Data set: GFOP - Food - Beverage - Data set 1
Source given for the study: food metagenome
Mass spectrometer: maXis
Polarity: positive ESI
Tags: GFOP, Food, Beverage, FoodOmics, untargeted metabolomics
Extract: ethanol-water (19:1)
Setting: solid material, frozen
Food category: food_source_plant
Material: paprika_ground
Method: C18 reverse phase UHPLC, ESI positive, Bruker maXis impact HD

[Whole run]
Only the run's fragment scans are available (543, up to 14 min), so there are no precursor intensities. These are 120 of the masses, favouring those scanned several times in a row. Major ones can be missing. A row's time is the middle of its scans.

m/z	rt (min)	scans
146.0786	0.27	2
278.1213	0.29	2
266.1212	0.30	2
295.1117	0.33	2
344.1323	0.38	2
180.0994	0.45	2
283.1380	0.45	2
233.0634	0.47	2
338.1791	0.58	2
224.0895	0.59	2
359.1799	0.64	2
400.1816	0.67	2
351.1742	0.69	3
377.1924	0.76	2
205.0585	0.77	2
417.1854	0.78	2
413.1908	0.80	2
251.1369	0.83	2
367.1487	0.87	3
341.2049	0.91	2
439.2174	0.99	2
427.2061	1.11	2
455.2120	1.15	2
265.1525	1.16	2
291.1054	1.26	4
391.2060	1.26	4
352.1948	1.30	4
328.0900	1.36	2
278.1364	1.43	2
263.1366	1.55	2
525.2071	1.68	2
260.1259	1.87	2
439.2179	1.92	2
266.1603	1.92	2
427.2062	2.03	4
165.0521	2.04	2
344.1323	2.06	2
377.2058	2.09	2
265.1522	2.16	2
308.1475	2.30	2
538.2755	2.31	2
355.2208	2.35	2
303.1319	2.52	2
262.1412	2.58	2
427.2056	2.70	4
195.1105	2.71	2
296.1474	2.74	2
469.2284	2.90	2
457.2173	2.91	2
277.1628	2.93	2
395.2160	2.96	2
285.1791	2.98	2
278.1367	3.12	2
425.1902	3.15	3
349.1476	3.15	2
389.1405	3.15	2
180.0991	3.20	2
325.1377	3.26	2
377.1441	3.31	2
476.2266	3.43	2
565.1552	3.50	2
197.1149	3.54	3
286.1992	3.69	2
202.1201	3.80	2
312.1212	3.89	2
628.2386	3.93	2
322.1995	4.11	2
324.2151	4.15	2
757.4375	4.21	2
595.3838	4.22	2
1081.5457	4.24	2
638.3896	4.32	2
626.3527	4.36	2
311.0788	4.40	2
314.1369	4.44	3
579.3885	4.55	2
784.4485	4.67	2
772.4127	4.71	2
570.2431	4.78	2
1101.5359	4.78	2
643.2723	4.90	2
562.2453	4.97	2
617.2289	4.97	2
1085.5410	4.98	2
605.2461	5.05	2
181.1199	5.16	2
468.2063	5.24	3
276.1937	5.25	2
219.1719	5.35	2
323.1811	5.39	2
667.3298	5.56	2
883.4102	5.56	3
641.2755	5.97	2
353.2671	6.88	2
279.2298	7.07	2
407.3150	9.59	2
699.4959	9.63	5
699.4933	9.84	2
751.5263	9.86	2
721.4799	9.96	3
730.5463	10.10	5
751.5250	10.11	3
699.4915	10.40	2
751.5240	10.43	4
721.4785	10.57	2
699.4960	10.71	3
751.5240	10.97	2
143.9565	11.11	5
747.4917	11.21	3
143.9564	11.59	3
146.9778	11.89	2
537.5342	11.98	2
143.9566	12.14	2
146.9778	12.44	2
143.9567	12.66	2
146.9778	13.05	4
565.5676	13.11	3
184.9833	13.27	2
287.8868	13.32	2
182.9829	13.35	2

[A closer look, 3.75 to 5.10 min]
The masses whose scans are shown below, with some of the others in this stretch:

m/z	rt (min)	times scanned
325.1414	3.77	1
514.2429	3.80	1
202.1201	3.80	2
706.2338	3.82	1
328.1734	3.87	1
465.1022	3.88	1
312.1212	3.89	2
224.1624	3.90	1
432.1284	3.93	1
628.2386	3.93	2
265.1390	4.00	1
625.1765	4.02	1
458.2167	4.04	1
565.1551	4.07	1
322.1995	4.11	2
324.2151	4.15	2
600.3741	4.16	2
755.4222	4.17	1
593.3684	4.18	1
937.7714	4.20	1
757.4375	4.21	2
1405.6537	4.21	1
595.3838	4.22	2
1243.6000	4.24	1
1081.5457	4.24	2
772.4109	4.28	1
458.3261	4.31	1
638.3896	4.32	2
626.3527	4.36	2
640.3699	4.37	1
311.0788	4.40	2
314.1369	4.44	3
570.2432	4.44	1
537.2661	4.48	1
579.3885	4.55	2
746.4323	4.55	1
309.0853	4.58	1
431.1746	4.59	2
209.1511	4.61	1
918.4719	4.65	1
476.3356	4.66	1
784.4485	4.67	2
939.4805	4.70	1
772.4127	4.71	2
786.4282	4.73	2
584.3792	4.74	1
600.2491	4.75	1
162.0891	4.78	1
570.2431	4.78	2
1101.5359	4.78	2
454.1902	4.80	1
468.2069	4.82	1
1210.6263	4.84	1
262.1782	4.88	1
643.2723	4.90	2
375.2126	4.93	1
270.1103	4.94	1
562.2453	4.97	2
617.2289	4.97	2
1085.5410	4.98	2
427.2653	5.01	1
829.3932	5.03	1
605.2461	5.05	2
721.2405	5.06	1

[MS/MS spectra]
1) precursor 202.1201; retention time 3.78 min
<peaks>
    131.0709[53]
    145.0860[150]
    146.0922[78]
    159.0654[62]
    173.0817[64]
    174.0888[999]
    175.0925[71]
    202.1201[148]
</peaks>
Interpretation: Tentatively 6-ethoxy-2,4-dimethylquinoline, CCOc1ccc2nc(C)cc(C)c2c1 or a related isomer (C13H15NO, [M+H]+). Confidence 0.50. Likely class: Quinolines and derivatives.
Candidates for C13H15NO [M+H]+, with the chance of each: 6-ethoxy-2,4-dimethylquinoline, CCOc1ccc2nc(C)cc(C)c2c1: 46%; not listed: 54%
Peak assignments: 174.0888 C11H12NO+; 202.1201 C13H16NO+ (precursor)

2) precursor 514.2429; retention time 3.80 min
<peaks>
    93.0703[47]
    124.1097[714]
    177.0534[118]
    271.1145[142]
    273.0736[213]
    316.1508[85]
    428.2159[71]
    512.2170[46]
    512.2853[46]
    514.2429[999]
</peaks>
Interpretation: Low-mass fragments fit 93.0703 C7H9+. Ranked ion formulas (unconfirmed): C28H36NO8+, score 0.24. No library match.

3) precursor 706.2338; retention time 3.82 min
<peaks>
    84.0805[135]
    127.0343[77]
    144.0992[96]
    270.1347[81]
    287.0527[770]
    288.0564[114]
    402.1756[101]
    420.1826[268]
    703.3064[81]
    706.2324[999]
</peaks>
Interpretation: Likely formula C33H39NO16 ([M+H]+, ion C33H40NO16+). Confidence 0.81. Likely class: Flavonoids.
Peak assignments: 84.0805 C5H10N+; 144.0992 C7H14NO2+; 287.0527 C15H11O6+; 402.1756 C18H28NO9+; 420.1826 C18H30NO10+; 706.2324 C33H40NO16+ (precursor)

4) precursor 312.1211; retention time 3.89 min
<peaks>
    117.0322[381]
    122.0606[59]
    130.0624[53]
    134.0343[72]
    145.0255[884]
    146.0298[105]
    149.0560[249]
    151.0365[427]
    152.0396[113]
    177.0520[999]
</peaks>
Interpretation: Ion formula C18H18NO4+; adduct and structure open. Confidence 1.00.
Peak assignments: 117.0322 C8H5O+; 130.0624 C9H8N+; 145.0255 C9H5O2+; 151.0365 C8H7O3+; 177.0520 C10H9O3+

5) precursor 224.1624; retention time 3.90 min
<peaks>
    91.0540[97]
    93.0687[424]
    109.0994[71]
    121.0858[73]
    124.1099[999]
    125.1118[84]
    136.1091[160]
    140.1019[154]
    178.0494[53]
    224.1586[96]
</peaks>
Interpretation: [M+H]+ of C13H21NO2; best candidate, uncertain: Tropigline, CC=C(C)C(=O)OC1CC2CCC(C1)N2C. Confidence 0.57. Likely class: Tropane alkaloids.
Candidates for C13H21NO2 [M+H]+, with the chance of each: Tropigline, CC=C(C)C(=O)OC1CC2CCC(C1)N2C: 57%; CC=C(C)C(=O)OC12CCCC(CC1)N2C: 5%; not listed: 38%
Peak assignments: 91.0540 C7H7+; 93.0687 C7H9+; 109.0994 C8H13+; 124.1099 C8H14N+; 136.1091 C9H14N+

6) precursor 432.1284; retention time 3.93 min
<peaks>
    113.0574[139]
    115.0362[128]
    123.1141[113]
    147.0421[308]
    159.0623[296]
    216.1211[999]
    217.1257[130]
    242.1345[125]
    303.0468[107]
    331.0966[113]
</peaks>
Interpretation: Best ion formula, uncertain: C21H22NO9+. This scan alone may not settle the call.

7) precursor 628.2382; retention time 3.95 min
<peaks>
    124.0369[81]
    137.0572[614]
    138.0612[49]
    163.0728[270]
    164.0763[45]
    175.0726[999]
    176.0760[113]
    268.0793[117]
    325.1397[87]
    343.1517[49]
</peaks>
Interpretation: Likely formula C32H37NO12 ([M+H]+, ion C32H38NO12+). Confidence 0.70.
Peak assignments: 124.0369 C6H6NO2+; 137.0572 C8H9O2+; 163.0728 C10H11O2+; 175.0726 C11H11O2+; 268.0793 C12H14NO6+; 325.1397 C20H21O4+; 343.1517 C20H23O5+

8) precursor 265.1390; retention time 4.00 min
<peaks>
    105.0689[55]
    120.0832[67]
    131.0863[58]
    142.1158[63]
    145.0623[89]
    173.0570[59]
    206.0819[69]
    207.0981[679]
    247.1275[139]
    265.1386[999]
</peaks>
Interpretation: Mass differences fit H2O to 247.1275. Ranked ion formulas (unconfirmed): C11H25N2OS2+, score 0.60. The first would be C11H24N2OS2 as [M+H]+. Assuming C11H25N2OS2+: assigned product ions: 247.1275 C11H23N2S2+, 207.0981 C8H19N2S2+, 131.0863 C7H15S+, 120.0832 C5H14NS+, 105.0689 C8H9+. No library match.

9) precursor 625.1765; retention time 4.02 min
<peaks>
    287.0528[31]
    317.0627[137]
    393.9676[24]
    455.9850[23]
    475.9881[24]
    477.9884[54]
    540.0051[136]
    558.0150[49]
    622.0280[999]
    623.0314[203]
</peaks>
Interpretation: Ion formula C28H33O16+; adduct and structure open. Much of the strong signal is not assigned to this ion.

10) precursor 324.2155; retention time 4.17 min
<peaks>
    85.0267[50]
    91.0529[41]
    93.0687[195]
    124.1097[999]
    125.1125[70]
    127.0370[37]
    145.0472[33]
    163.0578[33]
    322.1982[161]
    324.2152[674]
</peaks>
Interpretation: Likely formula C18H29NO4 ([M+H]+, ion C18H30NO4+). Confidence 0.96.
Candidates for C18H29NO4 [M+H]+, with the chance of each: CN1C2CCC1CC(OC(=O)C1C(O)C(O)C3CC1C3(C)C)C2: 24%; not listed: 76%
Peak assignments: 85.0267 C4H5O2+; 91.0529 C7H7+; 93.0687 C7H9+; 124.1097 C8H14N+; 324.2152 C18H30NO4+ (precursor)

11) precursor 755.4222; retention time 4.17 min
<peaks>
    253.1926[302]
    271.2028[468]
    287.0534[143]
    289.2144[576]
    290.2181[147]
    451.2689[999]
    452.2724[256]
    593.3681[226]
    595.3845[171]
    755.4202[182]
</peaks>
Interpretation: Best ion formula, uncertain: C39H63O14+. Confidence 0.90. Likely class: Steroids and steroid derivatives.
Peak assignments: 253.1926 C19H25+; 271.2028 C19H27O+; 287.0534 C15H11O6+; 289.2144 C19H29O2+; 451.2689 C25H39O7+; 593.3681 C33H53O9+; 595.3845 C33H55O9+; 755.4202 C39H63O14+ (precursor)

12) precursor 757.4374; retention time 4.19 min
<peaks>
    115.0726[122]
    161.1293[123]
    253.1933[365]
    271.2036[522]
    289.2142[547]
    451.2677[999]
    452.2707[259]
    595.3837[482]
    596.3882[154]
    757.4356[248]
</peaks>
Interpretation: Ion formula C39H65O14+; adduct and structure open. Confidence 0.91. Likely class: Steroids and steroid derivatives. This scan alone may not settle the call.
Peak assignments: 115.0726 C6H11O2+; 161.1293 C12H17+; 253.1933 C19H25+; 271.2036 C19H27O+; 289.2142 C19H29O2+; 451.2677 C25H39O7+; 595.3837 C33H55O9+; 757.4356 C39H65O14+ (precursor)

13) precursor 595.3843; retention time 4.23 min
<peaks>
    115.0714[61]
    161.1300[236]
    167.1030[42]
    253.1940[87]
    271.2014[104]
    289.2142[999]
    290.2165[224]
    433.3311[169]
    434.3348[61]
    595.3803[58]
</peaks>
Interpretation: Likely formula C33H54O9 ([M+H]+, ion C33H55O9+). Confidence 0.92. Likely class: Steroids and steroid derivatives.
Peak assignments: 161.1300 C12H17+; 167.1030 C10H15O2+; 253.1940 C19H25+; 271.2014 C19H27O+; 289.2142 C19H29O2+; 433.3311 C27H45O4+; 595.3803 C33H55O9+ (precursor)

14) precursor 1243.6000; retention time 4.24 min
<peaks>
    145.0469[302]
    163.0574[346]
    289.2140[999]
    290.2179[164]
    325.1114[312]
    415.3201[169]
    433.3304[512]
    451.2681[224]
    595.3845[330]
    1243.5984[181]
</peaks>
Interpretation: Tentatively CC1CCC2(OC1)OC1CC3C4CCC5CC(OC6OC(CO)C(O)C(OC7OC(CO)C(OC8OC(CO)C(O)C(OC9OC(CO)C(O)C(O)C9O)C8OC8OC(CO)C(O)C(O)C8O)C(O)C7O)C6O)C(O)CC5(C)C4CCC3(C)C1C2C or a related isomer (C57H94O29, [M+H]+). Confidence 0.52. Likely class: Steroids and steroid derivatives.
Peak assignments: 145.0469 C6H9O4+; 163.0574 C6H11O5+; 289.2140 C19H29O2+; 325.1114 C12H21O10+; 415.3201 C27H43O3+; 433.3304 C27H45O4+; 451.2681 C25H39O7+

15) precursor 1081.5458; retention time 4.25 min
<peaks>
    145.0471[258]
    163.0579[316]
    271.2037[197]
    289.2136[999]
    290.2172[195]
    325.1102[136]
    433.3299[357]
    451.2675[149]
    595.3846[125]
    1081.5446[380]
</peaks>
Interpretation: Ion formula C51H85O24+; adduct and structure open. Confidence 0.99. Likely class: Steroids and steroid derivatives.
Peak assignments: 145.0471 C6H9O4+; 163.0579 C6H11O5+; 271.2037 C19H27O+; 289.2136 C19H29O2+; 325.1102 C12H21O10+; 433.3299 C27H45O4+; 451.2675 C25H39O7+

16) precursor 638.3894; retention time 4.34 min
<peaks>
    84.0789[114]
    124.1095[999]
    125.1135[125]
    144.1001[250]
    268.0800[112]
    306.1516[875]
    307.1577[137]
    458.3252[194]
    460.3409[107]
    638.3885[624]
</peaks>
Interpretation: Mass differences fit C6H12O6 to 458.3252. Low-mass fragments fit 84.0789 C5H10N+. Ranked ion formulas (unconfirmed): C34H56NO10+, score 0.24. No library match.

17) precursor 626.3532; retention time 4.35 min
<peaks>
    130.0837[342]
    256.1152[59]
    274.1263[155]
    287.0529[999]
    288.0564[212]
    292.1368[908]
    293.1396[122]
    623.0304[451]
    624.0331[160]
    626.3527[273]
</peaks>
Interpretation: Best ion formula, uncertain: C32H52NO11+. Confidence 0.69.
Peak assignments: 130.0837 C6H12NO2+; 256.1152 C12H18NO5+; 274.1263 C12H20NO6+; 287.0529 C15H11O6+; 292.1368 C12H22NO7+; 626.3527 C32H52NO11+ (precursor)

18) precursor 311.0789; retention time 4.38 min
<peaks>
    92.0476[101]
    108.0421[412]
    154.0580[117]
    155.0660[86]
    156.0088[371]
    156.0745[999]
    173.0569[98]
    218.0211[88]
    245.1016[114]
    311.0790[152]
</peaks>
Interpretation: [M+H]+ of C12H14N4O4S, probably Sulfadimethoxine, COc1cc(NS(=O)(=O)c2ccc(N)cc2)nc(OC)n1. Confidence 0.79. Likely class: Benzene and substituted derivatives.
Candidates for C12H14N4O4S [M+H]+, with the chance of each: Sulfadimethoxine, COc1cc(NS(=O)(=O)c2ccc(N)cc2)nc(OC)n1: 79%; sulphamoprine, COc1cc(OC)nc(NS(=O)(=O)c2ccc(N)cc2)n1: 9%; Sulfadoxine, COc1ncnc(NS(=O)(=O)c2ccc(N)cc2)c1OC: 5%; not listed: 7%
Peak assignments: 92.0476 C6H6N+; 154.0580 C6H8N3O2+; 156.0088 C6H6NO2S+; 156.0745 C6H10N3O2+; 218.0211 C6H8N3O4S+; 245.1016 C12H13N4O2+; 311.0790 C12H15N4O4S+ (precursor)

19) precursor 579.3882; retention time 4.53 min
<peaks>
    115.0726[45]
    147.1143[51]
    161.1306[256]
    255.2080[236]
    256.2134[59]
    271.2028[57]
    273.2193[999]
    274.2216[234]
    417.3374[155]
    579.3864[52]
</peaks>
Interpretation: Likely Timosaponin a1, CC1CCC2(OC1)OC1CC3C4CCC5CC(OC6OC(CO)C(O)C(O)C6O)CCC5(C)C4CCC3(C)C1C2C or a close isomer (C33H54O8, [M+H]+). Confidence 0.71.
Candidates, with the chance of each: Timosaponin a1, CC1CCC2(OC1)OC1CC3C4CCC5CC(OC6OC(CO)C(O)C(O)C6O)CCC5(C)C4CCC3(C)C1C2C as [M+H]+: 20%; Asparagoside B, CC(CCC1(O)OC2CC3C4CCC5CC(O)CCC5(C)C4CCC3(C)C2C1C)COC1OC(CO)C(O)C(O)C1O as [M+H-H2O]+: 7%; not listed: 73%
Peak assignments: 115.0726 C6H11O2+; 147.1143 C11H15+; 161.1306 C12H17+; 255.2080 C19H27+; 271.2028 C19H27O+; 273.2193 C19H29O+; 579.3864 C33H55O8+ (precursor)

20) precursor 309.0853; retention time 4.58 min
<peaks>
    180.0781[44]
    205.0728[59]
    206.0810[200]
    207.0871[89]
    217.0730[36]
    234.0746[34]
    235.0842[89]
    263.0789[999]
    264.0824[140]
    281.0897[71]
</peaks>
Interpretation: [M+H]+ of C17H12N2O4, probably Flazin, O=C(O)c1cc2c([nH]c3ccccc32)c(-c2ccc(CO)o2)n1. Confidence 0.81. Likely class: Harmala alkaloids.
Candidates for C17H12N2O4 [M+H]+, with the chance of each: Flazin, O=C(O)c1cc2c([nH]c3ccccc32)c(-c2ccc(CO)o2)n1: 81%; not listed: 19%
Peak assignments: 180.0781 C13H10N+; 205.0728 C14H9N2+; 235.0842 C15H11N2O+; 263.0789 C16H11N2O2+; 281.0897 C16H13N2O3+

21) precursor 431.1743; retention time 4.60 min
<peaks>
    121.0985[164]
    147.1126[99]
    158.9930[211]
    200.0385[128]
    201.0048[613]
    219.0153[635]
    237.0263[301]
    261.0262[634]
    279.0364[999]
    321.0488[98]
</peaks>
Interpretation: No confident formula. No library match.

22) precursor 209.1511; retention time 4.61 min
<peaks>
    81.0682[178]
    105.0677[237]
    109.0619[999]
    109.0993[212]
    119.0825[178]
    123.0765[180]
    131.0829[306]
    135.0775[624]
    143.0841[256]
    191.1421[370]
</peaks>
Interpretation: Likely formula C13H20O2 ([M+H]+, ion C13H21O2+). Confidence 0.83.
Peak assignments: 81.0682 C6H9+; 105.0677 C8H9+; 109.0619 C7H9O+; 109.0993 C8H13+; 119.0825 C9H11+; 131.0829 C10H11+; 135.0775 C9H11O+; 143.0841 C11H11+; 191.1421 C13H19O+

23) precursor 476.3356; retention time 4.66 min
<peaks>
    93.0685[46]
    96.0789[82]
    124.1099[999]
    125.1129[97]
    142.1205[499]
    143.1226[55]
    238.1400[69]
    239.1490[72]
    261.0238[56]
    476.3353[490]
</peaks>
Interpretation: Likely formula C28H45NO5 ([M+H]+, ion C28H46NO5+). Confidence 0.73.
Peak assignments: 93.0685 C7H9+; 96.0789 C6H10N+; 124.1099 C8H14N+; 142.1205 C8H16NO+; 238.1400 C13H20NO3+; 476.3353 C28H46NO5+ (precursor)

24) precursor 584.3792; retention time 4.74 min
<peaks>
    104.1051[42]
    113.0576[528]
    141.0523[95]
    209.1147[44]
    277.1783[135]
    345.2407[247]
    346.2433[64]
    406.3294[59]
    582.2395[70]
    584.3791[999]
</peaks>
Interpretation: Low-mass fragments fit 104.1051 C5H14NO+. Ranked ion formulas (unconfirmed): C31H54NO9+, score 0.17. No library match.

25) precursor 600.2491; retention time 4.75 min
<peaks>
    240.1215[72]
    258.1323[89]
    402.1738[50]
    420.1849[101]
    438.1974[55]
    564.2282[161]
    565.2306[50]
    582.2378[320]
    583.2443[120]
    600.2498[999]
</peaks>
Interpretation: Mass differences fit H2O to 582.2378, 2 H2O to 564.2282, C6H10O5 to 438.1974, C6H12O6 to 420.1849. Ranked ion formulas (unconfirmed): C35H39NO6P+, score 0.13. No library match.

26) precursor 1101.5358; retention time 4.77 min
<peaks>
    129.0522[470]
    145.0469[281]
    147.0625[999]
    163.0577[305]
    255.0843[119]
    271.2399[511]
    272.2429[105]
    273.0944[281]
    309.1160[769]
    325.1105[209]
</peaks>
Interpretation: Likely formula C50H84O26 ([M+H]+, ion C50H85O26+). Confidence 0.98. Likely class: Prenol lipids.
Candidates for C50H84O26 [M+H]+, with the chance of each: C=CC(C)(CCC=C(C)CCC=C(C)CCC=C(C)COC1OC(COC2OC(C)C(O)C(O)C2O)C(O)C(O)C1OC1OC(CO)C(O)C(O)C1O)OC1OC(CO)C(O)C(O)C1OC1OC(CO)C(O)C(O)C1O: 20%; Capsianoside III, C=CC(C)(CCC=C(C)CCC=C(C)CCC=C(C)COC1OC(CO)C(O)C(O)C1OC1OC(COC2OC(C)C(O)C(O)C2O)C(O)C(O)C1O)OC1OC(CO)C(O)C(O)C1OC1OC(CO)C(O)C(O)C1O: 17%; C=CC(C)(CCC=C(C)CCC=C(C)CCC=C(C)COC1OC(COC2OC(C)C(O)C(O)C2O)C(O)C(O)C1OC1OC(CO)C(O)C(O)C1O)OC1OC(CO)C(OC2OC(CO)C(O)C(O)C2O)C(O)C1O: 5%; C=CC(C)(CCC=C(C)CCC=C(C)C(O)CC=C(C)COC1OC(COC2OC(C)C(O)C(O)C2O)C(OC2OC(C)C(O)C(O)C2O)C(O)C1O)OC1OC(CO)C(O)C(O)C1OC1OC(CO)C(O)C(O)C1O: 4%; not listed: 54%
Peak assignments: 129.0522 C6H9O3+; 145.0469 C6H9O4+; 147.0625 C6H11O4+; 163.0577 C6H11O5+; 255.0843 C12H15O6+; 271.2399 C20H31+; 273.0944 C12H17O7+; 309.1160 C12H21O9+; 325.1105 C12H21O10+

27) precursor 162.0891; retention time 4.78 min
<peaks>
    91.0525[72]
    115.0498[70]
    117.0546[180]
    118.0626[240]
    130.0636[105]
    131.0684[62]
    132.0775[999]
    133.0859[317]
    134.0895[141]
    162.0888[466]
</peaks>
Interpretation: Likely formula C10H11NO ([M+H]+, ion C10H12NO+).

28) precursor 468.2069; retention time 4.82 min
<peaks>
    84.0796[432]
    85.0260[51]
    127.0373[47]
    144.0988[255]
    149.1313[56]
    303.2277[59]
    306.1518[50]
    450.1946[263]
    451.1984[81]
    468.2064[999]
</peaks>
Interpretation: Best ion formula, uncertain: C19H34NO12+. Confidence 0.60.
Peak assignments: 84.0796 C5H10N+; 85.0260 C4H5O2+; 127.0373 C6H7O3+; 144.0988 C7H14NO2+; 149.1313 C11H17+; 306.1518 C13H24NO7+; 450.1946 C19H32NO11+; 468.2064 C19H34NO12+ (precursor)

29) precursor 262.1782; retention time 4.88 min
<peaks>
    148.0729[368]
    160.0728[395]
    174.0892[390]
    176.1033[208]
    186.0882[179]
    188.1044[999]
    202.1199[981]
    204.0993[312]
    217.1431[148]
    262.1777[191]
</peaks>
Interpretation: Likely formula C16H23NO2 ([M+H]+, ion C16H24NO2+). Confidence 0.87.
Peak assignments: 148.0729 C9H10NO+; 160.0728 C10H10NO+; 174.0892 C11H12NO+; 176.1033 C11H14NO+; 188.1044 C12H14NO+; 202.1199 C13H16NO+; 204.0993 C12H14NO2+; 262.1777 C16H24NO2+ (precursor)

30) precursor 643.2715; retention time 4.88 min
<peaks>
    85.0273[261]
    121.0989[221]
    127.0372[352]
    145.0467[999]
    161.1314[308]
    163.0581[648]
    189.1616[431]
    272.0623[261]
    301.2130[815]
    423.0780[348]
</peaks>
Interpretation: Best ion formula, uncertain: C32H44NaO12+. Another ion of the same compound would help confirm this. Confidence 0.60.
Peak assignments: 85.0273 C4H5O2+; 127.0372 C6H7O3+; 161.1314 C12H17+; 163.0581 C6H11O5+; 189.1616 C14H21+

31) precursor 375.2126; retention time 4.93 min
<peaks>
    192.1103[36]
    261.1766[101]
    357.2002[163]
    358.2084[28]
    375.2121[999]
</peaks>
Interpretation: Best ion formula, uncertain: C20H32NaO5+. Confidence 0.55.
Candidates for C20H32O5 [M+Na]+, with the chance of each: Prostaglandin E2, CCCCCC(O)C=CC1C(O)CC(=O)C1CC=CCCCC(=O)O: 38%; PGI2, CCCCCC(O)C=CC1C(O)CC2OC(=CCCCC(=O)O)CC21: 6%; PGD2 (LMFA03010004), CCCCCC(O)C=CC1C(=O)CC(O)C1CC=CCCCC(=O)O: 4%; not listed: 52%
Peak assignments: 357.2002 C20H30NaO4+; 375.2121 C20H32NaO5+ (precursor)

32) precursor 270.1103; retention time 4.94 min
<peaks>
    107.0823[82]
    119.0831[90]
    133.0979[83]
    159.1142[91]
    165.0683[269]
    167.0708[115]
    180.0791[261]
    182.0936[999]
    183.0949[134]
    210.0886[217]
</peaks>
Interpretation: Likely formula C16H15NO3 ([M+H]+, ion C16H16NO3+). This scan alone may not settle the call. Confidence 0.88.
Peak assignments: 119.0831 C9H11+; 165.0683 C13H9+; 180.0791 C13H10N+; 182.0936 C13H12N+; 210.0886 C14H12NO+

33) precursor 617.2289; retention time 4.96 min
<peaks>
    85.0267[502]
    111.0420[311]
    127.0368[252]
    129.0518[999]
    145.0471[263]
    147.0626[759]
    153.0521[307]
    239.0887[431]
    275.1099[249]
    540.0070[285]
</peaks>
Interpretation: Ion formula C24H41O18+; adduct and structure open. Confidence 0.95.
Peak assignments: 85.0267 C4H5O2+; 111.0420 C6H7O2+; 127.0368 C6H7O3+; 129.0518 C6H9O3+; 145.0471 C6H9O4+; 147.0626 C6H11O4+; 153.0521 C8H9O3+; 239.0887 C12H15O5+; 275.1099 C12H19O7+

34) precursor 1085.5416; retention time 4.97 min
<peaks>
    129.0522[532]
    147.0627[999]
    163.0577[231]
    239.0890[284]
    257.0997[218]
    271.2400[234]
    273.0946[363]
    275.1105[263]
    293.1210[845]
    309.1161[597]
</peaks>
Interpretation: [M+H]+ of Capsianoside ii (C50H84O25); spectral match. C=CC(C)(CCC=C(C)CCC=C(C)CCC=C(C)COC1OC(C)C(O)C(OC2OC(COC3OC(C)C(O)C(O)C3O)C(O)C(O)C2O)C1O)OC1OC(CO)C(O)C(O)C1OC1OC(CO)C(O)C(O)C1O A positional isomer or stereoisomer could give the same spectrum. Compound class: Prenol lipids.
Peak assignments: 129.0522 C6H9O3+; 147.0627 C6H11O4+; 163.0577 C6H11O5+; 239.0890 C12H15O5+; 257.0997 C12H17O6+; 271.2400 C20H31+; 273.0946 C12H17O7+; 275.1105 C12H19O7+; 293.1210 C12H21O8+; 309.1161 C12H21O9+

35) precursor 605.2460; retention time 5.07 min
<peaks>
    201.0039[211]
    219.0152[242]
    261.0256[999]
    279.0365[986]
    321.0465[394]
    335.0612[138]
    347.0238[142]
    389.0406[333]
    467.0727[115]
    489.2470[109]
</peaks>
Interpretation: Best ion formula, uncertain: C28H42N2NaO9S+. Another ion of the same compound would help confirm this. Confidence 0.70.
Peak assignments: 389.0406 C15H14N2NaO7S+

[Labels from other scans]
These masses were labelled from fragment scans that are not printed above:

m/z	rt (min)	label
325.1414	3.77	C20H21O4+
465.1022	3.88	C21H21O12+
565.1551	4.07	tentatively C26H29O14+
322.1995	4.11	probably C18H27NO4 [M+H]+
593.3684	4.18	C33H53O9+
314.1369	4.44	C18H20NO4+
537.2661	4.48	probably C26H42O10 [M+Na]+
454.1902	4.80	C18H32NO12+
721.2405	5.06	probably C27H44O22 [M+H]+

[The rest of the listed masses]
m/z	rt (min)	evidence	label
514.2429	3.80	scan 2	unlabelled
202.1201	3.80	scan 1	tentatively 6-ethoxy-2,4-dimethylquinoline or an isomer, C13H15NO [M+H]+
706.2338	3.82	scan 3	probably C33H39NO16 [M+H]+
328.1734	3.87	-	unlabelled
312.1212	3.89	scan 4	C18H18NO4+
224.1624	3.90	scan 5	tentatively Tropigline, C13H21NO2 [M+H]+
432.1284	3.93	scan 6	tentatively C21H22NO9+
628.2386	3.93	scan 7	probably C32H37NO12 [M+H]+
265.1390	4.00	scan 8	unlabelled
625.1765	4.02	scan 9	probably C28H33O16+ (the spectrum may be mixed)
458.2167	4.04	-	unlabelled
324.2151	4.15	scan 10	probably C18H29NO4 [M+H]+
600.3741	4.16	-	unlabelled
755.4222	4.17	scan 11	tentatively C39H63O14+
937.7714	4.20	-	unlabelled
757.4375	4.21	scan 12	probably C39H65O14+
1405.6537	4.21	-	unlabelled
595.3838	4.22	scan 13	probably C33H54O9 [M+H]+
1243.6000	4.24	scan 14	tentatively CC1CCC2(OC1)OC1CC3C4CCC5CC(OC6OC(CO)C(O)C(OC7OC(CO)C(OC8OC(CO)C(O)C(OC9OC(CO)C(O)C(O)C9O)C8OC8OC(CO)C(O)C(O)C8O)C(O)C7O)C6O)C(O)CC5(C)C4CCC3(C)C1C2C or an isomer, C57H94O29 [M+H]+
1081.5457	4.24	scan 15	C51H85O24+
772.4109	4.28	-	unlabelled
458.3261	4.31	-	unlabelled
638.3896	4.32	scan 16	unlabelled
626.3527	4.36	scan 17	tentatively C32H52NO11+
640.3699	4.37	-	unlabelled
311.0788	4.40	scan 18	likely Sulfadimethoxine, C12H14N4O4S [M+H]+, often an added standard
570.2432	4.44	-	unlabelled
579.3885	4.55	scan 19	likely Timosaponin a1 or an isomer, C33H54O8 [M+H]+
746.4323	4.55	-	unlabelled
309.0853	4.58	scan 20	likely Flazin, C17H12N2O4 [M+H]+
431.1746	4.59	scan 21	unlabelled
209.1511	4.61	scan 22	probably C13H20O2 [M+H]+
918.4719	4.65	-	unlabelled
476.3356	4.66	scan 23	probably C28H45NO5 [M+H]+
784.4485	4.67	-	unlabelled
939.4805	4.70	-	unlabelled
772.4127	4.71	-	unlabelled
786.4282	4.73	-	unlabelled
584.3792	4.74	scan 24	unlabelled
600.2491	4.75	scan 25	unlabelled
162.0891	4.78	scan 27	probably C10H11NO [M+H]+
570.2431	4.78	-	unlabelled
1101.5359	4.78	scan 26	probably C50H84O26 [M+H]+
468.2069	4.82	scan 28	tentatively C19H34NO12+
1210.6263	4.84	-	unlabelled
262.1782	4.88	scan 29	probably C16H23NO2 [M+H]+
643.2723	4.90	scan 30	tentatively C32H44NaO12+
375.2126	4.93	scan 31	tentatively C20H32NaO5+
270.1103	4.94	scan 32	probably C16H15NO3 [M+H]+
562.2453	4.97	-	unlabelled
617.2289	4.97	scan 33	C24H41O18+
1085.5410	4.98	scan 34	putatively Capsianoside ii or an isomer, C50H84O25 [M+H]+
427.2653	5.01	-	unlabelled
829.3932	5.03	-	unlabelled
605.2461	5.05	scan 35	tentatively C28H42N2NaO9S+